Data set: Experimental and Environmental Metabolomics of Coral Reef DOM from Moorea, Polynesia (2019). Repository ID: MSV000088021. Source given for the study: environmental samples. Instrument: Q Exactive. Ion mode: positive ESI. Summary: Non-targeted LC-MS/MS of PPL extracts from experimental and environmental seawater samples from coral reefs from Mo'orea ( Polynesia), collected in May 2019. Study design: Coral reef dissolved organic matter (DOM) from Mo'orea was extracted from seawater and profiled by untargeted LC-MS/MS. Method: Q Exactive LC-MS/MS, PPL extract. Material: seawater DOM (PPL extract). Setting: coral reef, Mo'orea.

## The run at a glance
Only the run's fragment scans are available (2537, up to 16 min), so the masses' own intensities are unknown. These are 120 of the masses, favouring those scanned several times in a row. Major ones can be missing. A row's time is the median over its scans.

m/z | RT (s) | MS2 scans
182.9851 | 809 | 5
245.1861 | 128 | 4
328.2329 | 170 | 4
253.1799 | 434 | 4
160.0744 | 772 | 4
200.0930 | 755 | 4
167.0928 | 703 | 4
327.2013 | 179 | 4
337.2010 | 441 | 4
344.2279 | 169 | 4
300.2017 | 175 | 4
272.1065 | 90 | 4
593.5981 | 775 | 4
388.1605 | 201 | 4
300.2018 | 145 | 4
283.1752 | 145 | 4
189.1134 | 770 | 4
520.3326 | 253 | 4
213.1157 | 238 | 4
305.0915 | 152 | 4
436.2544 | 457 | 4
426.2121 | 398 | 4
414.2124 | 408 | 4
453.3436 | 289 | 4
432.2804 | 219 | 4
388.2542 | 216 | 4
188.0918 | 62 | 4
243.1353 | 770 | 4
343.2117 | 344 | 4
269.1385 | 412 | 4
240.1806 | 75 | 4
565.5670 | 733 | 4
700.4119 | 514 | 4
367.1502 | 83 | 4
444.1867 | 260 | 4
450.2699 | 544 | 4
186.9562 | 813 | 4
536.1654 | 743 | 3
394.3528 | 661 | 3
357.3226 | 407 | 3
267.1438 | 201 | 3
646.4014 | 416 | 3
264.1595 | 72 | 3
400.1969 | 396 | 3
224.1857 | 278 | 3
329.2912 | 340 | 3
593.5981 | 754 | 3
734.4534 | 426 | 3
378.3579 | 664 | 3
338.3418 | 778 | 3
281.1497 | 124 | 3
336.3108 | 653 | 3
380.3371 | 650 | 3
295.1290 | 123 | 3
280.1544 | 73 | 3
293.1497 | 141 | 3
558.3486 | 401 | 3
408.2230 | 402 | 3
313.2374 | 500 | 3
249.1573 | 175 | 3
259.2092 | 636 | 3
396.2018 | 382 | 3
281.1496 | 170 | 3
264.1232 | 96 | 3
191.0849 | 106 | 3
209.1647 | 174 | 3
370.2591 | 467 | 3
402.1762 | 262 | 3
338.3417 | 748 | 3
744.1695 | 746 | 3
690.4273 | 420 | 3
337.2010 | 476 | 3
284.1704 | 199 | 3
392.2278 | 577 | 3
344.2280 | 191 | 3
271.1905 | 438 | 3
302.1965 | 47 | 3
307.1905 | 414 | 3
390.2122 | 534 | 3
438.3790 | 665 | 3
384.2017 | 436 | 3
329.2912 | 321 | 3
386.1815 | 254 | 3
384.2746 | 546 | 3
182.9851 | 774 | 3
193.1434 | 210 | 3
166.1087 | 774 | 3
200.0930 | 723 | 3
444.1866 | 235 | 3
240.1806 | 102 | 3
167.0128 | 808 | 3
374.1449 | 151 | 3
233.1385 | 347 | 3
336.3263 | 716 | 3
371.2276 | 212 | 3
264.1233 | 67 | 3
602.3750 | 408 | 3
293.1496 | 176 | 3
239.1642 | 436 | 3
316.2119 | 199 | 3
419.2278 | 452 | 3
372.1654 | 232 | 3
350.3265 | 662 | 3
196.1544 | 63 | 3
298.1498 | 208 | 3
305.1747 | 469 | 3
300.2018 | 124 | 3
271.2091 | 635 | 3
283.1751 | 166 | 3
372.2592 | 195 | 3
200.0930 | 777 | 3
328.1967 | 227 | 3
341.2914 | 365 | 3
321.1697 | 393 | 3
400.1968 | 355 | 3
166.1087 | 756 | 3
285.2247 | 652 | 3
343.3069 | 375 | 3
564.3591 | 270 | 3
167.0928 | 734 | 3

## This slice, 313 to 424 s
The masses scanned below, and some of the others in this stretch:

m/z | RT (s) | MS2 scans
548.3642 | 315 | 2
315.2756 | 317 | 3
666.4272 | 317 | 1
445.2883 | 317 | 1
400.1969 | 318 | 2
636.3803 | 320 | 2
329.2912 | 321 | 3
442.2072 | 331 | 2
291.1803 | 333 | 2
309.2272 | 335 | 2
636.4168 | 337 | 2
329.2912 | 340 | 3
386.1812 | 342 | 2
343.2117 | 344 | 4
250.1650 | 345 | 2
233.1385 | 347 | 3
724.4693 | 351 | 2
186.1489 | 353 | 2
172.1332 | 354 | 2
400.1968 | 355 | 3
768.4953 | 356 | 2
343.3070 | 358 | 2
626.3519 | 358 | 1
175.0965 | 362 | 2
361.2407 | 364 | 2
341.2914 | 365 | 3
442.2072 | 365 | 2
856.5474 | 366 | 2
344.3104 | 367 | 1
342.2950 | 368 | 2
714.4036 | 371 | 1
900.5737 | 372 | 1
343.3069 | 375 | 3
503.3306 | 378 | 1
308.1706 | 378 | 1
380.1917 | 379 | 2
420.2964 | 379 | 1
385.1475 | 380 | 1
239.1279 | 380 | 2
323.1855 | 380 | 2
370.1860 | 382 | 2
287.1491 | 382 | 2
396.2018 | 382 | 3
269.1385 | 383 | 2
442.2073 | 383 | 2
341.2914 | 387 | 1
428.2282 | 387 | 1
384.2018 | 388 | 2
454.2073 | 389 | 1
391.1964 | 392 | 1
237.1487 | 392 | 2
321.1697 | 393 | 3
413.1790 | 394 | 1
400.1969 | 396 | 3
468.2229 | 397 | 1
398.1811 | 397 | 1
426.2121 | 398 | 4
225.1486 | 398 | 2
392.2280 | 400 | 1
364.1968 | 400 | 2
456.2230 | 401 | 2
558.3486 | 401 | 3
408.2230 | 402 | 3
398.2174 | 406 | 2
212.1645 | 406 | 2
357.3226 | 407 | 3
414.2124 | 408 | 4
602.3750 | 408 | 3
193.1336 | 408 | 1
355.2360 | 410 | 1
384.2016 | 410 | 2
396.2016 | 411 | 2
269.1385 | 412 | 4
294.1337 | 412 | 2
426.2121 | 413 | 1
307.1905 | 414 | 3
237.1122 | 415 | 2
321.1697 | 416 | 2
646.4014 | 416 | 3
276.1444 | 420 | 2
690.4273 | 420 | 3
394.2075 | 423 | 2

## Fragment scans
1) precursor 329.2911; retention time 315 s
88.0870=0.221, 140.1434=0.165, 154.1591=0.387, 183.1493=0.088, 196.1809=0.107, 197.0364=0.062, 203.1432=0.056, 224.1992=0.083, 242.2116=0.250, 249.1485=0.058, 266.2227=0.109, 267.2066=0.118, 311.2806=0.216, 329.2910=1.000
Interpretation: Mass differences fit H2O to 311.2806. Formula candidates: C17H37N4O2+ 0.86. If right, neutral C17H36N4O2, [M+H]+. Assuming C17H37N4O2+: assigned product ions: 311.2806 C17H35N4O+, 266.2227 C15H28N3O+, 242.2116 C14H28NO2+, 196.1809 C11H22N3+, 183.1493 C10H19N2O+, 154.1591 C10H20N+, 140.1434 C9H18N+, 88.0870 C3H10N3+. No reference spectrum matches.

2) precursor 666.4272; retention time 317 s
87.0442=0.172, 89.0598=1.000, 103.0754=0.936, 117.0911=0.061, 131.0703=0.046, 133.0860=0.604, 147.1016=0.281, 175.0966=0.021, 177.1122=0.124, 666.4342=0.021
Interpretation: Likely COCCOCCOCCOCCOCCOCCOCCOCCOCCOCCOCCOCCOCCOCCO (C29H60O15, [M+NH4]+). Estimated probability 0.72.
Candidates for C29H60O15 [M+NH4]+, with the chance of each:
  COCCOCCOCCOCCOCCOCCOCCOCCOCCOCCOCCOCCOCCOCCO: 72%
  something else: 28%
Annotated peaks:
  87.0442: C4H7O2+
  89.0598: C4H9O2+
  103.0754: C5H11O2+
  117.0911: C6H13O2+
  131.0703: C6H11O3+
  133.0860: C6H13O3+
  147.1016: C7H15O3+
  177.1122: C8H17O4+
  666.4342: precursor

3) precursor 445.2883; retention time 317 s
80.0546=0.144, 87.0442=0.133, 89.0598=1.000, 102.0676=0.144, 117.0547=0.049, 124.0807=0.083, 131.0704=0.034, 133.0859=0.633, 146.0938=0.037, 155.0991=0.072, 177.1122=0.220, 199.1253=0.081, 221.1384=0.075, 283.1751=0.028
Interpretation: By mass alone: 133.0859 C6H13O3+, 89.0598 C4H9O2+, 87.0442 C4H7O2+. No formula scored well. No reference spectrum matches.

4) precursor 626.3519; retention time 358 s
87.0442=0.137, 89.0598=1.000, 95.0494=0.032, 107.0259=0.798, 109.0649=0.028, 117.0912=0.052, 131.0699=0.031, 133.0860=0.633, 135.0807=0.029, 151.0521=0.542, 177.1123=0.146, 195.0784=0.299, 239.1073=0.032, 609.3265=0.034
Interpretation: Ion C26H57ClNO13+, likely [M+NH4]+ of C26H53ClO13; structure open. Estimated probability 0.97.
Candidates for C26H53ClO13 [M+NH4]+, with the chance of each:
  OCCOCCOCCOCCOCCOCCOCCOCCOCCOCCOCCOCCOCCCl: 43%
  something else: 57%
Annotated peaks:
  87.0442: C4H7O2+
  89.0598: C4H9O2+
  107.0259: C4H8ClO+
  117.0912: C6H13O2+
  133.0860: C6H13O3+
  151.0521: C6H12ClO2+
  177.1123: C8H17O4+
  195.0784: C8H16ClO3+

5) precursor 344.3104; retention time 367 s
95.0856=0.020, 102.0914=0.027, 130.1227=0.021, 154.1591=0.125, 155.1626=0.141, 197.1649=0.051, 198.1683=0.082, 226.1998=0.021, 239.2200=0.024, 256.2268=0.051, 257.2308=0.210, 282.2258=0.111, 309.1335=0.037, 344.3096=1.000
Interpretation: By mass alone: 154.1591 C10H20N+, 130.1227 C7H16NO+, 102.0914 C5H12NO+, 95.0856 C7H11+. No formula scored well. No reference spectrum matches.

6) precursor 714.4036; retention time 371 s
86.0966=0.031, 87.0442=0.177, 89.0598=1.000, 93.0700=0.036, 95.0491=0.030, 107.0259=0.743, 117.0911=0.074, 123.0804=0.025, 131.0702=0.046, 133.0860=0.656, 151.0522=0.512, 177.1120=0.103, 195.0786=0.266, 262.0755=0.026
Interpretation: Likely OCCOCCOCCOCCOCCOCCOCCOCCOCCOCCOCCOCCOCCOCCOCCCl (C30H61ClO15, [M+NH4]+). Estimated probability 0.72. Class: Organooxygen compounds.
Candidates for C30H61ClO15 [M+NH4]+, with the chance of each:
  OCCOCCOCCOCCOCCOCCOCCOCCOCCOCCOCCOCCOCCOCCOCCCl: 72%
  something else: 28%
Annotated peaks:
  87.0442: C4H7O2+
  89.0598: C4H9O2+
  107.0259: C4H8ClO+
  117.0911: C6H13O2+
  131.0702: C6H11O3+
  133.0860: C6H13O3+
  151.0522: C6H12ClO2+
  177.1120: C8H17O4+
  195.0786: C8H16ClO3+

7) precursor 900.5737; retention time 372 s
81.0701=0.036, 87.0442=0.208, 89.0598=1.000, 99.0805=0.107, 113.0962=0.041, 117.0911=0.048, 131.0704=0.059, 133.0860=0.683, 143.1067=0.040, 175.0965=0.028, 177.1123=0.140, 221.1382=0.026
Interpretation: Best ion formula, uncertain: C40H86NO20+. Estimated probability 0.51.
Annotated peaks:
  87.0442: C4H7O2+
  89.0598: C4H9O2+
  99.0805: C6H11O+
  113.0962: C7H13O+
  117.0911: C6H13O2+
  131.0704: C6H11O3+
  133.0860: C6H13O3+
  143.1067: C8H15O2+
  177.1123: C8H17O4+

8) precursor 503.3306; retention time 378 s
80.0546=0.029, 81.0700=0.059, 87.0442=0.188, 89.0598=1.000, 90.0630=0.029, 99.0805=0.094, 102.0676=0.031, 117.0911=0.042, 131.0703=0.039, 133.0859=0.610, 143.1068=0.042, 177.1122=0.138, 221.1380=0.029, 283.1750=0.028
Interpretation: By mass alone: 133.0859 C6H13O3+, 99.0805 C6H11O+, 89.0598 C4H9O2+, 87.0442 C4H7O2+, 81.0700 C6H9+. No formula scored well. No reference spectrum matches.

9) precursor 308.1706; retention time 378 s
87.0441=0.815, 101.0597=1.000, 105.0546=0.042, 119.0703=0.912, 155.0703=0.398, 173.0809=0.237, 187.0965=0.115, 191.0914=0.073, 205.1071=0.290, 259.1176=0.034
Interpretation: [M+NH4]+ of C13H22O7; best candidate, uncertain: COC(=O)CC(C)OC(=O)CC(C)OC(=O)CC(C)O. Estimated probability 0.51.
Candidates for C13H22O7 [M+NH4]+, with the chance of each:
  COC(=O)CC(C)OC(=O)CC(C)OC(=O)CC(C)O: 51%
  something else: 49%
Annotated peaks:
  87.0441: C4H7O2+
  101.0597: C5H9O2+
  105.0546: C4H9O3+
  119.0703: C5H11O3+
  155.0703: C8H11O3+
  173.0809: C8H13O4+
  187.0965: C9H15O4+
  191.0914: C8H15O5+
  205.1071: C9H17O5+

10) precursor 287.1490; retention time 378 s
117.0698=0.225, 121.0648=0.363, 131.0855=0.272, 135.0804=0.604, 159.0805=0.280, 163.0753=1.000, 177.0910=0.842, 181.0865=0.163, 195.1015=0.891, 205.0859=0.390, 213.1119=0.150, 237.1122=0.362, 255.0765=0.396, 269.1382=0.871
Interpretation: Ion C14H23O6+, likely [M+H]+ of C14H22O6; structure open. Estimated probability 0.99.
Annotated peaks:
  117.0698: C9H9+
  121.0648: C8H9O+
  131.0855: C10H11+
  135.0804: C9H11O+
  159.0805: C11H11O+
  177.0910: C11H13O2+
  181.0865: C10H13O3+
  195.1015: C11H15O3+
  205.0859: C12H13O3+
  213.1119: C11H17O4+
  237.1122: C13H17O4+
  269.1382: C14H21O5+

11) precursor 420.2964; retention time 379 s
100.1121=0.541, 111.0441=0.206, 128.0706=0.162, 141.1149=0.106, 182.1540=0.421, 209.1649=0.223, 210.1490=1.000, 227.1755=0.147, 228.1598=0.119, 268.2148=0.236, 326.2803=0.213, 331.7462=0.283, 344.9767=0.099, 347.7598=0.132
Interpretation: By mass alone: 128.0706 C6H10NO2+, 111.0441 C6H7O2+, 100.1121 C6H14N+. Formula candidates: C22H46NO2S2+ 0.13; C21H42NO7+ 0.11. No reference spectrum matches.

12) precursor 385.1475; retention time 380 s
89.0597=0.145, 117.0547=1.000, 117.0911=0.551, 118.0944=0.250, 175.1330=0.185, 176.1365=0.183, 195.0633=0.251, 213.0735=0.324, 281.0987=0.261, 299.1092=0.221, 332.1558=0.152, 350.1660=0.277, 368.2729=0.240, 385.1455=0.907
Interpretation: [M+Na]+ of C16H26O9; best candidate, uncertain: CC(O)CC(=O)OC(C)CC(=O)OC(C)CC(=O)OC(C)CC(=O)O. This scan alone may not settle the call. Estimated probability 0.55.
Candidates for C16H26O9 [M+Na]+, with the chance of each:
  CC(O)CC(=O)OC(C)CC(=O)OC(C)CC(=O)OC(C)CC(=O)O: 55%
  CCC(O)C(=O)OC(CC)C(=O)OC(CC)C(=O)OC(CC)C(=O)O: 3%
  something else: 42%
Annotated peaks:
  89.0597: C4H9O2+
  117.0547: C5H9O3+
  117.0911: C6H13O2+
  175.1330: C9H19O3+
  195.0633: C8H12NaO4+
  213.0735: C8H14NaO5+
  385.1455: precursor

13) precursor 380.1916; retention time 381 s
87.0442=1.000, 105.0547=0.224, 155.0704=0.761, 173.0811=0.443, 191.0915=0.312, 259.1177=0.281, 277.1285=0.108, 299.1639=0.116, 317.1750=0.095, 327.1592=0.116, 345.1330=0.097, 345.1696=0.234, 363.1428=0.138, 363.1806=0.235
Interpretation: Comes out with scan 12, and together they fit one molecule, C16H26O9, as [M+Na]+ there and [M+NH4]+ here. [M+NH4]+ of C16H26O9; best candidate, uncertain: CC(O)CC(=O)OC(C)CC(=O)OC(C)CC(=O)OC(C)CC(=O)O. Estimated probability 0.69.
Candidates for C16H26O9 [M+NH4]+, with the chance of each:
  CC(O)CC(=O)OC(C)CC(=O)OC(C)CC(=O)OC(C)CC(=O)O: 69%
  something else: 31%
Annotated peaks:
  87.0442: C4H7O2+
  105.0547: C4H9O3+
  155.0704: C8H11O3+
  173.0811: C8H13O4+
  191.0915: C8H15O5+
  259.1177: C12H19O6+
  277.1285: C12H21O7+

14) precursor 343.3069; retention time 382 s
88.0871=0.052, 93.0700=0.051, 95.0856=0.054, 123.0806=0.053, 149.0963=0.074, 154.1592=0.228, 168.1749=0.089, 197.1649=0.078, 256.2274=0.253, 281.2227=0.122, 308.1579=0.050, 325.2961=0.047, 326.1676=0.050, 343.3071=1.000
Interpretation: Mass differences fit H2O to 325.2961. Formula candidates: C18H39N4O2+ 0.88. If right, neutral C18H38N4O2, [M+H]+. Assuming C18H39N4O2+: fragments: 325.2961 C18H37N4O+, 256.2274 C15H30NO2+, 197.1649 C11H21N2O+, 168.1749 C11H22N+, 154.1592 C10H20N+, 149.0963 C10H13O+, 123.0806 C8H11O+, 95.0856 C7H11+, 93.0700 C7H9+, 88.0871 C3H10N3+. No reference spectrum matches.

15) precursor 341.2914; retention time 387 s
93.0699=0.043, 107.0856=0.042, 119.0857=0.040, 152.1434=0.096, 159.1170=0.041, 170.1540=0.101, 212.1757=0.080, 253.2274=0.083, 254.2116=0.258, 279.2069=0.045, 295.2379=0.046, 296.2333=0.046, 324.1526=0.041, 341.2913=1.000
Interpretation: Best ion formula, uncertain: C18H37N4O2+. Estimated probability 0.80.
Annotated peaks:
  93.0699: C7H9+
  107.0856: C8H11+
  119.0857: C9H11+
  152.1434: C10H18N+
  159.1170: C12H15+
  170.1540: C10H20NO+
  212.1757: C11H22N3O+
  253.2274: C15H29N2O+
  254.2116: C15H28NO2+
  295.2379: C17H31N2O2+
  296.2333: C16H30N3O2+
  341.2913: precursor

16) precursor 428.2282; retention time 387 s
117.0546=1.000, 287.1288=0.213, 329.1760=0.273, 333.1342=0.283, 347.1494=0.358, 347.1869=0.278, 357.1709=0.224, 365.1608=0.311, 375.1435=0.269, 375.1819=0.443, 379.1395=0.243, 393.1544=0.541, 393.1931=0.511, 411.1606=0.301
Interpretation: Ion C21H34NO8+, likely [M+NH4]+ of C21H30O8; structure open. Estimated probability 0.89.
Annotated peaks:
  117.0546: C5H9O3+
  333.1342: C18H21O6+
  347.1494: C19H23O6+
  357.1709: C21H25O5+
  365.1608: C19H25O7+

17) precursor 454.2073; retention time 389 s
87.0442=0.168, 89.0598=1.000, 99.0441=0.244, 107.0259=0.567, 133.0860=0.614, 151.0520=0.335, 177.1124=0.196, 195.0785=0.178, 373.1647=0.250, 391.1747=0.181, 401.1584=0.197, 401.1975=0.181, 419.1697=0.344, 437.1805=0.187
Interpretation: Ion C22H32NO9+, likely [M+NH4]+ of C22H28O9; structure open. Estimated probability 0.83.
Annotated peaks:
  87.0442: C4H7O2+
  89.0598: C4H9O2+
  99.0441: C5H7O2+
  133.0860: C6H13O3+
  177.1124: C8H17O4+
  373.1647: C21H25O6+
  391.1747: C21H27O7+
  401.1584: C22H25O7+
  419.1697: C22H27O8+
  437.1805: C22H29O9+

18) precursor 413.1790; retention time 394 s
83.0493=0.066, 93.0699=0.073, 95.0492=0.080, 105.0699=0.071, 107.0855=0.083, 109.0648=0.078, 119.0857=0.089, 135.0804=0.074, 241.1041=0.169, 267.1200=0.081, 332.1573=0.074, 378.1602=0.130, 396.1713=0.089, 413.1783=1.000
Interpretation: Ion C18H30NaO9+, likely [M+Na]+ of C18H30O9; structure open. This ion alone may not settle the call. Estimated probability 0.89.
Annotated peaks:
  83.0493: C5H7O+
  93.0699: C7H9+
  95.0492: C6H7O+
  105.0699: C8H9+
  107.0855: C8H11+
  109.0648: C7H9O+
  119.0857: C9H11+
  135.0804: C9H11O+
  241.1041: C10H18NaO5+
  267.1200: C12H20NaO5+
  413.1783: precursor

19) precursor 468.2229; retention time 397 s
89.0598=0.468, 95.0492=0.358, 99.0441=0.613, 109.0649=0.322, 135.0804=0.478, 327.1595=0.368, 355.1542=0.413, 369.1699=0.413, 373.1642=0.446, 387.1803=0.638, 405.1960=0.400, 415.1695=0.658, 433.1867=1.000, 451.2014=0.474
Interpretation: Ion C23H34NO9+, likely [M+NH4]+ of C23H30O9; structure open. Estimated probability 0.87.
Annotated peaks:
  89.0598: C4H9O2+
  95.0492: C6H7O+
  99.0441: C5H7O2+
  109.0649: C7H9O+
  135.0804: C9H11O+
  327.1595: C20H23O4+
  355.1542: C21H23O5+
  369.1699: C22H25O5+
  373.1642: C21H25O6+
  387.1803: C22H27O6+
  433.1867: C23H29O8+

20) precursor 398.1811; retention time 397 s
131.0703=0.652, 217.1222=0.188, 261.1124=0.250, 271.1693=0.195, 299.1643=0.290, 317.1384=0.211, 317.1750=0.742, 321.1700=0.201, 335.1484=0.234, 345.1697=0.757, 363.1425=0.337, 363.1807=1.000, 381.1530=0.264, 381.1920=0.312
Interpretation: Ion C19H28NO8+, likely [M+NH4]+ of C19H24O8; structure open. Estimated probability 0.92.
Annotated peaks:
  131.0703: C6H11O3+
  217.1222: C14H17O2+
  261.1124: C15H17O4+
  271.1693: C18H23O2+
  317.1384: C18H21O5+
  321.1700: C18H25O5+
  335.1484: C18H23O6+

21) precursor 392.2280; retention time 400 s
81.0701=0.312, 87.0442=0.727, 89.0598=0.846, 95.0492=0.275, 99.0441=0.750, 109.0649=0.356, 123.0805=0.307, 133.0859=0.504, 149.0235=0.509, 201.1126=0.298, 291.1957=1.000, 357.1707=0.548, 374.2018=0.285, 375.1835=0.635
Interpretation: Best ion formula, uncertain: C18H34NO8+. This scan alone may not settle the call. Estimated probability 0.90.
Annotated peaks:
  81.0701: C6H9+
  87.0442: C4H7O2+
  89.0598: C4H9O2+
  95.0492: C6H7O+
  99.0441: C5H7O2+
  109.0649: C7H9O+
  123.0805: C8H11O+
  133.0859: C6H13O3+
  149.0235: C8H5O3+
  201.1126: C10H17O4+

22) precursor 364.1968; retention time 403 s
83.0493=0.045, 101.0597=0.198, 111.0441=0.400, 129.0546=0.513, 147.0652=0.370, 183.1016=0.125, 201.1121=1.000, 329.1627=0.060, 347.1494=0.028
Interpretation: Tentatively 6-[4-(5-carboxypentanoyloxy)butoxy]-6-oxohexanoic acid, O=C(O)CCCCC(=O)OCCCCOC(=O)CCCCC(=O)O or a related isomer (C16H26O8, [M+NH4]+). Estimated probability 0.51.
Candidates for C16H26O8 [M+NH4]+, with the chance of each:
  6-[4-(5-carboxypentanoyloxy)butoxy]-6-oxohexanoic acid, O=C(O)CCCCC(=O)OCCCCOC(=O)CCCCC(=O)O: 41%
  6-[3-(5-carboxypentanoyloxy)butoxy]-6-oxohexanoic acid, CC(CCOC(=O)CCCCC(=O)O)OC(=O)CCCCC(=O)O: 15%
  something else: 44%
Annotated peaks:
  83.0493: C5H7O+
  101.0597: C5H9O2+
  111.0441: C6H7O2+
  129.0546: C6H9O3+
  147.0652: C6H11O4+
  183.1016: C10H15O3+
  201.1121: C10H17O4+

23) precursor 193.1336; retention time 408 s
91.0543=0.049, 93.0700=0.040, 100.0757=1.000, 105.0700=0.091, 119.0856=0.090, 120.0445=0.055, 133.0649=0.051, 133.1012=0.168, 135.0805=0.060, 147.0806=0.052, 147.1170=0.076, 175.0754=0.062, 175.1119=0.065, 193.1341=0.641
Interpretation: Ion C11H17N2O+, likely [M+H]+ of C11H16N2O; structure open. Estimated probability 0.92.
Annotated peaks:
  91.0543: C7H7+
  93.0700: C7H9+
  100.0757: C5H10NO+
  105.0700: C8H9+
  119.0856: C9H11+
  120.0445: C7H6NO+
  133.0649: C9H9O+
  133.1012: C10H13+
  135.0805: C9H11O+
  147.0806: C10H11O+
  193.1341: precursor

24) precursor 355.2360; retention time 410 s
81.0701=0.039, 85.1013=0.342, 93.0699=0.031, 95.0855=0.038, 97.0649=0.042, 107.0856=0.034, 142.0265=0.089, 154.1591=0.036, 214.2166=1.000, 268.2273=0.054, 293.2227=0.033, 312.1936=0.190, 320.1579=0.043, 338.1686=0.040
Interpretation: Mass differences fit C2H8NO4P to 214.2166. By mass alone: 85.1013 C6H13+. No formula scored well. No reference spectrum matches.

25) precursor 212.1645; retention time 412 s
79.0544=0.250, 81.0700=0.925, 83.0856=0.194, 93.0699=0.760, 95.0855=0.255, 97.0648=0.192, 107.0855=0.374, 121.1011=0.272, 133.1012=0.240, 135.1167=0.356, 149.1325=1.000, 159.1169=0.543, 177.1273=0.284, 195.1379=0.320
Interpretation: The ion is C12H22NO2+. Estimated probability 1.00.
Annotated peaks:
  79.0544: C6H7+
  81.0700: C6H9+
  83.0856: C6H11+
  93.0699: C7H9+
  95.0855: C7H11+
  97.0648: C6H9O+
  107.0855: C8H11+
  121.1011: C9H13+
  133.1012: C10H13+
  135.1167: C10H15+
  149.1325: C11H17+
  159.1169: C12H15+
  177.1273: C12H17O+
  195.1379: C12H19O2+

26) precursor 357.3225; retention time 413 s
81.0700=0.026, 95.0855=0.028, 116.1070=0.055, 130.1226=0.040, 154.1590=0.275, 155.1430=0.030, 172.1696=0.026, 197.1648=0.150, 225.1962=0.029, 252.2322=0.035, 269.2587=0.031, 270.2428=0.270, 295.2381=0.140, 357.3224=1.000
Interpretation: By mass alone: 172.1696 C10H22NO+, 155.1430 C10H19O+, 154.1590 C10H20N+, 130.1226 C7H16NO+, 116.1070 C6H14NO+, 95.0855 C7H11+, 81.0700 C6H9+. Formula candidates: C19H41N4O2+ 0.37. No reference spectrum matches.

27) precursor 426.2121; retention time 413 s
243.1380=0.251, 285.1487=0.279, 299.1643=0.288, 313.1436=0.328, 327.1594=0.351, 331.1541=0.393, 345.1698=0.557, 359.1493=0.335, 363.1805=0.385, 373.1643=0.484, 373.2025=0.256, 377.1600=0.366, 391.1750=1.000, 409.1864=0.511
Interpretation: Ion C21H32NO8+, likely [M+NH4]+ of C21H28O8; structure open. Estimated probability 0.92.
Annotated peaks:
  243.1380: C16H19O2+
  285.1487: C18H21O3+
  299.1643: C19H23O3+
  313.1436: C19H21O4+
  327.1594: C20H23O4+
  331.1541: C19H23O5+
  345.1698: C20H25O5+
  359.1493: C20H23O6+
  363.1805: C20H27O6+
  373.1643: C21H25O6+
  377.1600: C20H25O7+
  391.1750: C21H27O7+
  409.1864: C21H29O8+

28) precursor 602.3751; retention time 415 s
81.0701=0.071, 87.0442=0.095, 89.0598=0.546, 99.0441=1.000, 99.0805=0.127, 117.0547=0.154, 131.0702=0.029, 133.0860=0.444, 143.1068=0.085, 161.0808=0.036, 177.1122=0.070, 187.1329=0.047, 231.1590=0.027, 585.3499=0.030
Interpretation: Ion C27H56NO13+, likely [M+NH4]+ of C27H52O13; structure open. Estimated probability 0.99.
Annotated peaks:
  81.0701: C6H9+
  87.0442: C4H7O2+
  89.0598: C4H9O2+
  99.0441: C5H7O2+
  99.0805: C6H11O+
  117.0547: C5H9O3+
  133.0860: C6H13O3+
  143.1068: C8H15O2+
  177.1122: C8H17O4+
  187.1329: C10H19O3+

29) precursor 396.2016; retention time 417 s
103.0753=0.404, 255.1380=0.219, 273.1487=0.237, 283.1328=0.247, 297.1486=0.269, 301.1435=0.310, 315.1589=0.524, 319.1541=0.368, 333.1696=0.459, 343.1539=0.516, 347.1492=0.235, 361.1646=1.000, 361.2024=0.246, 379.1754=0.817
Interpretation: Ion C20H30NO7+, likely [M+NH4]+ of C20H26O7; structure open. Estimated probability 0.97.
Annotated peaks:
  103.0753: C5H11O2+
  255.1380: C17H19O2+
  273.1487: C17H21O3+
  283.1328: C18H19O3+
  297.1486: C19H21O3+
  301.1435: C18H21O4+
  315.1589: C19H23O4+
  319.1541: C18H23O5+
  333.1696: C19H25O5+
  343.1539: C20H23O5+
  347.1492: C19H23O6+
  361.1646: C20H25O6+
  379.1754: C20H27O7+

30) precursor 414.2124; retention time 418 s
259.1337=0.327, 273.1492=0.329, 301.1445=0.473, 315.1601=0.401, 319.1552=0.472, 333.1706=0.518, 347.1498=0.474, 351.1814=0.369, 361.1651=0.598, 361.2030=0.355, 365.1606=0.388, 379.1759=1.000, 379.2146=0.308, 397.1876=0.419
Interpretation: Ion C20H32NO8+, likely [M+NH4]+ of C20H28O8; structure open. Estimated probability 0.95.
Annotated peaks:
  273.1492: C17H21O3+
  301.1445: C18H21O4+
  315.1601: C19H23O4+
  333.1706: C19H25O5+
  347.1498: C19H23O6+
  351.1814: C19H27O6+
  361.1651: C20H25O6+
  365.1606: C19H25O7+
  379.1759: C20H27O7+

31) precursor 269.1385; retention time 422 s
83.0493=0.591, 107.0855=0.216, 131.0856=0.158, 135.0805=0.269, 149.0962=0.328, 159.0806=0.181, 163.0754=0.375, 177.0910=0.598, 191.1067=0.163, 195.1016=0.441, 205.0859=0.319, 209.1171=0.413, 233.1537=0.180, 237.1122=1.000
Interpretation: Ion C14H21O5+, likely [M+H]+ of C14H20O5; structure open. Estimated probability 0.93.
Candidates for C14H20O5 [M+H]+, with the chance of each:
  COC(=O)CC=CCC1C(=O)CCC1CC(=O)OC: 14%
  something else: 86%
Annotated peaks:
  83.0493: C5H7O+
  107.0855: C8H11+
  131.0856: C10H11+
  135.0805: C9H11O+
  149.0962: C10H13O+
  159.0806: C11H11O+
  163.0754: C10H11O2+
  177.0910: C11H13O2+
  191.1067: C12H15O2+
  195.1016: C11H15O3+
  205.0859: C12H13O3+
  209.1171: C12H17O3+
  237.1122: C13H17O4+

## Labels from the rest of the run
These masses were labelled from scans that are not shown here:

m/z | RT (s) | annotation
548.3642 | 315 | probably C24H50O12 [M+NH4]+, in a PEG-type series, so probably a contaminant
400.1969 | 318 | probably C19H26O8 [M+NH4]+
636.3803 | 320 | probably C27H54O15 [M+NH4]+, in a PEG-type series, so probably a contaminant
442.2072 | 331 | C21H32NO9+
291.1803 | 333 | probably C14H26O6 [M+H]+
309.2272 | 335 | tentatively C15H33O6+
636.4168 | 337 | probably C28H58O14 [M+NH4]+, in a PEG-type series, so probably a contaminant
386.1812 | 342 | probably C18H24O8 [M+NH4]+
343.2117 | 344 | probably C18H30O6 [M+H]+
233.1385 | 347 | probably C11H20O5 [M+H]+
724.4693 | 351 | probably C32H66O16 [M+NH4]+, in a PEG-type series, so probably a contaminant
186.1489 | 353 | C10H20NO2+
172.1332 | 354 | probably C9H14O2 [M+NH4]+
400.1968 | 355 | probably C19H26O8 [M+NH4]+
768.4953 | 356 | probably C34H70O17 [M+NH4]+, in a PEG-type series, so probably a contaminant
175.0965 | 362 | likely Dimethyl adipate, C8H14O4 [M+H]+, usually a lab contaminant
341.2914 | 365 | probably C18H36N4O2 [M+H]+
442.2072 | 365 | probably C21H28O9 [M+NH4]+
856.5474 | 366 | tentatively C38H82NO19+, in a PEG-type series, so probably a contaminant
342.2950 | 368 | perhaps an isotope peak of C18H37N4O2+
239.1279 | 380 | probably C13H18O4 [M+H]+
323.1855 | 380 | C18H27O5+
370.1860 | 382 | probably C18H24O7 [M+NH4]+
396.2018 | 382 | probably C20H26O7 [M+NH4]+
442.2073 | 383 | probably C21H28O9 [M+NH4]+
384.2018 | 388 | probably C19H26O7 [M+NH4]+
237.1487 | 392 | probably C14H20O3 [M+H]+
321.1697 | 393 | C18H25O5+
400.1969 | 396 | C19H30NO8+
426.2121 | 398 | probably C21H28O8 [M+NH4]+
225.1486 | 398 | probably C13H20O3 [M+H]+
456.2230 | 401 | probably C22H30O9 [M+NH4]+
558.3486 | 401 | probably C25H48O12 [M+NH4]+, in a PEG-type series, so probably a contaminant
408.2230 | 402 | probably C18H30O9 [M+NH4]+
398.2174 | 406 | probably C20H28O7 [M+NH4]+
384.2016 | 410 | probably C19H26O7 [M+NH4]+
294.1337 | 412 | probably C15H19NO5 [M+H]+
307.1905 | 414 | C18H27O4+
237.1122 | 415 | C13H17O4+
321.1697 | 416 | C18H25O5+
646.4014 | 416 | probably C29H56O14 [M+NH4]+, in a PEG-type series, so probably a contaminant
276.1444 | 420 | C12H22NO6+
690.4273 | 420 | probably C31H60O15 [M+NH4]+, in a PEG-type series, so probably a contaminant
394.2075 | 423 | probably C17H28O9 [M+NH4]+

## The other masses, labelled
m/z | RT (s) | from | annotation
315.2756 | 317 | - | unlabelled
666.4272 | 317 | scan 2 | likely COCCOCCOCCOCCOCCOCCOCCOCCOCCOCCOCCOCCOCCOCCO, C29H60O15 [M+NH4]+, usually a lab contaminant
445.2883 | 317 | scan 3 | unlabelled
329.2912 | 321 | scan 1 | unlabelled
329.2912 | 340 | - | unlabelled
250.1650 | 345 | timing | probably [M+NH4]+ of the molecule that gives 233.1385 (C11H20O5)
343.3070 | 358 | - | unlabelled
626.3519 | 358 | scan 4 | probably C26H53ClO13 [M+NH4]+, in a PEG-type series, so probably a contaminant
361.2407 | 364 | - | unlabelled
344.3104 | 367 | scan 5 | unlabelled
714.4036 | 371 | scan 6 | likely OCCOCCOCCOCCOCCOCCOCCOCCOCCOCCOCCOCCOCCOCCOCCCl, C30H61ClO15 [M+NH4]+, usually a lab contaminant
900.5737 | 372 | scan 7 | tentatively C40H86NO20+, in a PEG-type series, so probably a contaminant
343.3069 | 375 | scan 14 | unlabelled
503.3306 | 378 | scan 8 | unlabelled
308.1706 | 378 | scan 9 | tentatively COC(=O)CC(C)OC(=O)CC(C)OC(=O)CC(C)O, C13H22O7 [M+NH4]+
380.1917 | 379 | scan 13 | tentatively CC(O)CC(=O)OC(C)CC(=O)OC(C)CC(=O)OC(C)CC(=O)O, C16H26O9 [M+NH4]+
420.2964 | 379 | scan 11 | unlabelled
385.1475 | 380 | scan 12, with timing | probably [M+Na]+ of the molecule that gives 380.1917 (C16H26O9)
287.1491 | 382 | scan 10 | probably C14H22O6 [M+H]+
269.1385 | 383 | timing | probably [M+H-H2O]+ of the molecule that gives 287.1491 (C14H22O6)
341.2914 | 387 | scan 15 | tentatively C18H37N4O2+
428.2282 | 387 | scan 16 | probably C21H30O8 [M+NH4]+
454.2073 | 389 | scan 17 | probably C22H28O9 [M+NH4]+
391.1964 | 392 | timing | probably [M+H]+ of the molecule that gives 413.1790 (C18H30O9)
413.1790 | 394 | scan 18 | probably C18H30O9 [M+Na]+
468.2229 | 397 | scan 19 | probably C23H30O9 [M+NH4]+
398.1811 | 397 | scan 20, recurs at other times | probably C19H24O8 [M+NH4]+ (perhaps background, or a peak's tail)
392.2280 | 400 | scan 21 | tentatively C18H34NO8+
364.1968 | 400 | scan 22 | tentatively 6-[4-(5-carboxypentanoyloxy)butoxy]-6-oxohexanoic acid or an isomer, C16H26O8 [M+NH4]+, usually a lab contaminant
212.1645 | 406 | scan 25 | C12H22NO2+
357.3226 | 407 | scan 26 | unlabelled
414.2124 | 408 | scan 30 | probably C20H28O8 [M+NH4]+
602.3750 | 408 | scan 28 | probably C27H52O13 [M+NH4]+, in a PEG-type series, so probably a contaminant
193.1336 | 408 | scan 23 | probably C11H16N2O [M+H]+
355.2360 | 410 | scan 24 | unlabelled
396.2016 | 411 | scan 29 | probably C20H26O7 [M+NH4]+
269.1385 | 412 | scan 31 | probably C14H20O5 [M+H]+
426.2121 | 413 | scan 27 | probably C21H28O8 [M+NH4]+

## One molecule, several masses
- At 347 s, 2 masses probably come from one molecule, C11H20O5: 233.1385 [M+H]+ and 250.1650 [M+NH4]+.
- At 379 s, 2 masses probably come from one molecule, tentatively CC(O)CC(=O)OC(C)CC(=O)OC(C)CC(=O)OC(C)CC(=O)O (C16H26O9): 380.1917 [M+NH4]+ and 385.1475 [M+Na]+.
- At 382 s, 2 masses probably come from one molecule, C14H22O6: 287.1491 [M+H]+ and 269.1385 [M+H-H2O]+.
- At 394 s, 2 masses probably come from one molecule, C18H30O9: 413.1790 [M+Na]+ and 391.1964 [M+H]+.